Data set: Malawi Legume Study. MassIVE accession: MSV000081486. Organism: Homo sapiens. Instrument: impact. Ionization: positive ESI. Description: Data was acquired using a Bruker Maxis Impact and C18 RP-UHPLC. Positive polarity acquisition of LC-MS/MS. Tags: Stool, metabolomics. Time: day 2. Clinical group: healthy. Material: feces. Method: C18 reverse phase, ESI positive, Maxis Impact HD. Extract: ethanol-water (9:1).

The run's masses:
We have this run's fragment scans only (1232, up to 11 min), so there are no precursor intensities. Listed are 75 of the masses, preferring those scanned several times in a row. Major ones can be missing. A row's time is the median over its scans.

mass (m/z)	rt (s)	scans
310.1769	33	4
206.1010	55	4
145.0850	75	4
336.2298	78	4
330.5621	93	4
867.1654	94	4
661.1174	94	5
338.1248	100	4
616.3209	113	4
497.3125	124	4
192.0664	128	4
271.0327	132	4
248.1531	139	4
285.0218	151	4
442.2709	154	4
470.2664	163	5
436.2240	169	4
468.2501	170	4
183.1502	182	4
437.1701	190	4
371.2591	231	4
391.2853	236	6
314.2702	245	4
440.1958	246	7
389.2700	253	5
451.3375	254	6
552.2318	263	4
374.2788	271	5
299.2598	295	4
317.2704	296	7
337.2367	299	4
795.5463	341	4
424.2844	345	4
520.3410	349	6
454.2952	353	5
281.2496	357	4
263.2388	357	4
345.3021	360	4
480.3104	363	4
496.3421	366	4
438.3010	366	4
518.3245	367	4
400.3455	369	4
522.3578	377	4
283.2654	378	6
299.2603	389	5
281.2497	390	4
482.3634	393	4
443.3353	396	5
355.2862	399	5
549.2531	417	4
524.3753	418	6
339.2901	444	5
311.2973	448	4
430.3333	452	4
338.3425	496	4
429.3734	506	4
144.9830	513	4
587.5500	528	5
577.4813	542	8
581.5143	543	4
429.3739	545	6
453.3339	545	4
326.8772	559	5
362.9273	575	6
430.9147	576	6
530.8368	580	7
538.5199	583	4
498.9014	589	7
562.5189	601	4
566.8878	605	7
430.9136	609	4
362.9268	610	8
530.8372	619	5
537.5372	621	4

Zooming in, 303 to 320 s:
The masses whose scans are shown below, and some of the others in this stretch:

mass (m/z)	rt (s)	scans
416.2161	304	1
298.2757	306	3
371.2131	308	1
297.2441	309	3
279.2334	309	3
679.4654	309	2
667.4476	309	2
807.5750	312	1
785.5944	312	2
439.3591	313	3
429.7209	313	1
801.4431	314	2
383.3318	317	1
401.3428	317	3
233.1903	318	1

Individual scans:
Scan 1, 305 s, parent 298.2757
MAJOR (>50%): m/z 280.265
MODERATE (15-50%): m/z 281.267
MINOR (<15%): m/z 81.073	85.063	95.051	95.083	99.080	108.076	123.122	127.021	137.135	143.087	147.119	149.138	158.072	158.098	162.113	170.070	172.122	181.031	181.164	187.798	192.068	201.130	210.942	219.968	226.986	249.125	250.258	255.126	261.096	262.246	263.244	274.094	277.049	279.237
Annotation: The ion is C18H36NO2+.
Peak formulas, by exact mass: 95.051 = C6H7O+; 99.080 = C6H11O+; 137.135 = C10H17+; 147.119 = C11H15+; 280.265 = C18H34NO+ loss of H2O

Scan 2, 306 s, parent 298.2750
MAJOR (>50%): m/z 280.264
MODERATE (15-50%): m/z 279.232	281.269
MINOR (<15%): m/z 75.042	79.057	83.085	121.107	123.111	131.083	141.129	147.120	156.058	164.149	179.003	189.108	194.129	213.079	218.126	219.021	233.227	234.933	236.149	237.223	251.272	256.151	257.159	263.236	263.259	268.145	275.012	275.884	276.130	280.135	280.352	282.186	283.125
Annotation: The ion is C18H36NO2+.
Peak formulas, by exact mass: 83.085 = C6H11+; 141.129 = C9H17O+; 233.227 = C17H29+; 237.223 = C16H29O+ loss of C2H7NO; 263.236 = C18H31O+ loss of H2O + NH3; 280.264 = C18H34NO+ loss of H2O

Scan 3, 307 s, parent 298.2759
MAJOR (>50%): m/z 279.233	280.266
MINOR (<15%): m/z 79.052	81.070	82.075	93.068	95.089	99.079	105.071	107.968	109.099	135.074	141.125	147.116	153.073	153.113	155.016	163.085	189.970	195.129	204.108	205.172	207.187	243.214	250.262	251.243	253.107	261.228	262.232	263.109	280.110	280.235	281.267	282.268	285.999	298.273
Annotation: The ion is C18H36NO2+.
Peak formulas, by exact mass: 81.070 = C6H9+; 99.079 = C6H11O+; 105.071 = C8H9+; 280.266 = C18H34NO+ loss of H2O; 298.273 = precursor

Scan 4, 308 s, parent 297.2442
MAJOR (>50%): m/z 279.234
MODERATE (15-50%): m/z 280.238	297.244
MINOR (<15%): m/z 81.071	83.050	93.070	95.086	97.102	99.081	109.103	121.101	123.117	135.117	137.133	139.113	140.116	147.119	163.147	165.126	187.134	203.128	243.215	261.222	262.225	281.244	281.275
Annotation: Ion C18H33O3+, likely [M+H]+ of C18H32O3; structure open. Likely class: Fatty Acyls.
Peak formulas, by exact mass: 81.071 = C6H9+; 95.086 = C7H11+; 99.081 = C6H11O+; 121.101 = C9H13+; 123.117 = C9H15+; 139.113 = C9H15O+; 147.119 = C11H15+; 261.222 = C18H29O+ loss of 2 H2O; 279.234 = C18H31O2+ loss of H2O; 297.244 = precursor

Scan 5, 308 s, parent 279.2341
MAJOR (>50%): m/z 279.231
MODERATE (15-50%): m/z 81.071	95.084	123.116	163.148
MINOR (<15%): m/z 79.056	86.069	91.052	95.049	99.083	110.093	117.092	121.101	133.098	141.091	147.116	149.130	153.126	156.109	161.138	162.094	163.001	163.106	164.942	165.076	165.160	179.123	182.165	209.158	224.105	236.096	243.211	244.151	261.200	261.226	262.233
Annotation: Best ion formula, uncertain: C18H31O2+.

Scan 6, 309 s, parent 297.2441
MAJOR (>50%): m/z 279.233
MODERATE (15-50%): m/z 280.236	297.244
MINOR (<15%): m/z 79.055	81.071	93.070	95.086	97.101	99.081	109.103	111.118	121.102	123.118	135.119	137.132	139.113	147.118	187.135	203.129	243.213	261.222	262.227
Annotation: Ion C18H33O3+, likely [M+H]+ of C18H32O3; structure open.
Peak formulas, by exact mass: 81.071 = C6H9+; 95.086 = C7H11+; 99.081 = C6H11O+; 121.102 = C9H13+; 139.113 = C9H15O+; 147.118 = C11H15+; 243.213 = C18H27+ loss of 3 H2O; 261.222 = C18H29O+ loss of 2 H2O; 279.233 = C18H31O2+ loss of H2O; 297.244 = precursor

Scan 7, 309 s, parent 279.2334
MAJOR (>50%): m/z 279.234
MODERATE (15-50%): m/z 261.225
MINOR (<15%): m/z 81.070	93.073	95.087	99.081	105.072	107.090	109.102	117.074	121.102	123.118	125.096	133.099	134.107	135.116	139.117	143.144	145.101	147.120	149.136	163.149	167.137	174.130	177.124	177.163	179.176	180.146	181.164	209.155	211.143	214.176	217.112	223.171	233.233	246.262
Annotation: The ion is C18H31O2+.
Peak formulas, by exact mass: 81.070 = C6H9+; 95.087 = C7H11+; 99.081 = C6H11O+; 105.072 = C8H9+; 109.102 = C8H13+; 121.102 = C9H13+; 123.118 = C9H15+; 125.096 = C8H13O+; 135.116 = C10H15+; 143.144 = C9H19O+; 145.101 = C11H13+; 163.149 = C12H19+; 177.163 = C13H21+; 209.155 = C13H21O2+ loss of C5H10; 223.171 = C14H23O2+ loss of C4H8; 261.225 = C18H29O+ loss of H2O; 279.234 = precursor

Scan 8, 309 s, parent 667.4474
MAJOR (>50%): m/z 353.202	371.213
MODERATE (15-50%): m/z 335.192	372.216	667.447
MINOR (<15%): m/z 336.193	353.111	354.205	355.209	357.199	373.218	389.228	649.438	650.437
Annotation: Tentative formulas, best first: C38H59N4O6+ 0.10. Mass differences fit H2O to 649.438.

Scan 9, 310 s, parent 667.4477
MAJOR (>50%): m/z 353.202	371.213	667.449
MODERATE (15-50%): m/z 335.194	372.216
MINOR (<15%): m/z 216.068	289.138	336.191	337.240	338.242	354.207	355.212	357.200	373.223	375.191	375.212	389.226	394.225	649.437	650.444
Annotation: Tentative formulas, best first: C38H59N4O6+ 0.15; C43H59N2O4+ 0.12. Mass differences fit H2O to 649.437.

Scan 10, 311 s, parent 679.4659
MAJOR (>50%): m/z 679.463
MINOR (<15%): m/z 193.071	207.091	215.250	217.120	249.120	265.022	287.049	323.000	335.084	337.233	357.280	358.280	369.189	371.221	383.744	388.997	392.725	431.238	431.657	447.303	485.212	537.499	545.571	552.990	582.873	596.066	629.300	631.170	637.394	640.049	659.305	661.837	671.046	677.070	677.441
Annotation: Best ion formula, uncertain: C33H68NaO12+. Another ion of the same compound would help confirm this.

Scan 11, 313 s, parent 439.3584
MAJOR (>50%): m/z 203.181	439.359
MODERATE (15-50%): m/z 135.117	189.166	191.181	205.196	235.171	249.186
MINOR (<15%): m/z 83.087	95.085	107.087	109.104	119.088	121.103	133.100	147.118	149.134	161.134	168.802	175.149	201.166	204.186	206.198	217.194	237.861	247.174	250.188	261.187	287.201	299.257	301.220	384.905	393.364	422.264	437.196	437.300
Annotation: The ion is C30H47O2+. Likely class: Prenol lipids.
Peak formulas, by exact mass: 83.087 = C6H11+; 95.085 = C7H11+; 107.087 = C8H11+; 119.088 = C9H11+; 121.103 = C9H13+; 133.100 = C10H13+; 135.117 = C10H15+; 147.118 = C11H15+; 149.134 = C11H17+; 161.134 = C12H17+; 175.149 = C13H19+; 189.166 = C14H21+; 191.181 = C14H23+; 201.166 = C15H21+; 203.181 = C15H23+; 205.196 = C15H25+; 217.194 = C16H25+; 235.171 = C15H23O2+; 249.186 = C16H25O2+; 261.187 = C17H25O2+; 287.201 = C19H27O2+; 301.220 = C20H29O2+; 439.359 = precursor

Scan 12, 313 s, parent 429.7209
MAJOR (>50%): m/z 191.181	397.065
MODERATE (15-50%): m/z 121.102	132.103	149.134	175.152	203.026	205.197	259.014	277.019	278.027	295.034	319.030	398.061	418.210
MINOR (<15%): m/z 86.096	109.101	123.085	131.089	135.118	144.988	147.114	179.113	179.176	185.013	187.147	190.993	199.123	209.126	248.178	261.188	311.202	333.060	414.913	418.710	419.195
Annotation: Fragments with one fitting formula: 149.134 C11H17+, 135.118 C10H15+, 86.096 C5H12N+.

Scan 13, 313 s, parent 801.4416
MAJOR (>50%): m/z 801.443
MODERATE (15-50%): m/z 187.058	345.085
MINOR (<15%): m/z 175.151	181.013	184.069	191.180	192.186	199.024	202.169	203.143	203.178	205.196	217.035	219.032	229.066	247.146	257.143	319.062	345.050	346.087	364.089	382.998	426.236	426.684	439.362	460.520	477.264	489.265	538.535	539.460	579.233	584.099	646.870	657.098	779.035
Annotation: Tentatively CC1OC(OC2C(O)C(OC3CCC4(C)C(CCC5(C)C4CC=C4C6CC(C)(C)CCC6(C(=O)O)CCC45C)C3(C)C)OC(C(=O)O)C2O)C(O)C(O)C1O or a related isomer (C42H66O13, [M+Na]+).
Peak formulas, by exact mass: 187.058 = C6H12NaO5+; 205.196 = C15H25+; 219.032 = C11H7O5+; 345.050 = C13H13O11+; 801.443 = precursor
Candidates for C42H66O13 [M+Na]+, with the chance of each: 36% CC1OC(OC2C(O)C(OC3CCC4(C)C(CCC5(C)C4CC=C4C6CC(C)(C)CCC6(C(=O)O)CCC45C)C3(C)C)OC(C(=O)O)C2O)C(O)C(O)C1O; 6% CC1OC(OC2C(OC3CCC4(C)C(CCC5(C)C4CC=C4C6CC(C)(C)CCC6(C(=O)O)CCC45C)C3(C)C)OC(C(=O)O)C(O)C2O)C(O)C(O)C1O (in silico); 4% CC1OC(OC2C(C(=O)O)OC(OC3CCC4(C)C(CCC5(C)C4CC=C4C6CC(C)(C)CCC6(C(=O)O)CCC45C)C3(C)C)C(O)C2O)C(O)C(O)C1O; 54% other

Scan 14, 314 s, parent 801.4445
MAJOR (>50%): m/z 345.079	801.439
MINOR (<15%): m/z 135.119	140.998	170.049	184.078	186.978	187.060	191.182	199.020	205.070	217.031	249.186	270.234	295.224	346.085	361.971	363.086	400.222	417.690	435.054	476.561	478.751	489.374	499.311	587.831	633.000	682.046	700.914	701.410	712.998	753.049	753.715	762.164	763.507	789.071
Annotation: Ion C42H66NaO13+, likely [M+Na]+ of C42H66O13; structure open.
Peak formulas, by exact mass: 135.119 = C10H15+; 191.182 = C14H23+; 295.224 = C16H32NaO3+; 801.439 = precursor
Candidates for C42H66O13 [M+Na]+, with the chance of each: 14% CC1OC(OC2C(O)C(OC3CCC4(C)C(CCC5(C)C4CC=C4C6CC(C)(C)CCC6(C(=O)O)CCC45C)C3(C)C)OC(C(=O)O)C2O)C(O)C(O)C1O; 4% CC1OC(OC2C(C(=O)O)OC(OC3CCC4(C)C(CCC5(C)C4CC=C4C6CC(C)(C)CCC6(C(=O)O)CCC45C)C3(C)C)C(O)C2O)C(O)C(O)C1O; 4% CC1(C)CCC2(C(=O)O)CCC3(C)C(=CCC4C5(C)CCC(OC6(C)OC(C(=O)O)C(O)C(OC7OCC(O)C(O)C7O)C6O)C(C)(C)C5CCC43C)C2C1; 78% other

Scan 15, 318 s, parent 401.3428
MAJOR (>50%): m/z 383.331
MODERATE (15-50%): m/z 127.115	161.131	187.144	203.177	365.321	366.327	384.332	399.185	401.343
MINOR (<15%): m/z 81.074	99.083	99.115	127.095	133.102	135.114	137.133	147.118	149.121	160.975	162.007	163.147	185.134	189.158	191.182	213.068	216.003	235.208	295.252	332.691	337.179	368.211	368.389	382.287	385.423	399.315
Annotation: Best ion formula, uncertain: C27H45O2+.

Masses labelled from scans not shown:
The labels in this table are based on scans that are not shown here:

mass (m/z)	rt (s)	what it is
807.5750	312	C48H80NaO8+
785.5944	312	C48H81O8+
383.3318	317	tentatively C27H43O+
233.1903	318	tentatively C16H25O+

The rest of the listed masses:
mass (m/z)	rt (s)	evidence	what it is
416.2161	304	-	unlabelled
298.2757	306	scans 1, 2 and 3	C18H36NO2+
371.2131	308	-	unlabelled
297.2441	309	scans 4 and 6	probably C18H32O3 [M+H]+
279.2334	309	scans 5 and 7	tentatively C18H31O2+
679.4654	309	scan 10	tentatively C33H68NaO12+
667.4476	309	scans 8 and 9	unlabelled
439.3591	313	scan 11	C30H47O2+
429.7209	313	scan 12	unlabelled
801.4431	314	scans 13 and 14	tentatively CC1OC(OC2C(O)C(OC3CCC4(C)C(CCC5(C)C4CC=C4C6CC(C)(C)CCC6(C(=O)O)CCC45C)C3(C)C)OC(C(=O)O)C2O)C(O)C(O)C1O or an isomer, C42H66O13 [M+Na]+
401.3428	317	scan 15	tentatively C27H45O2+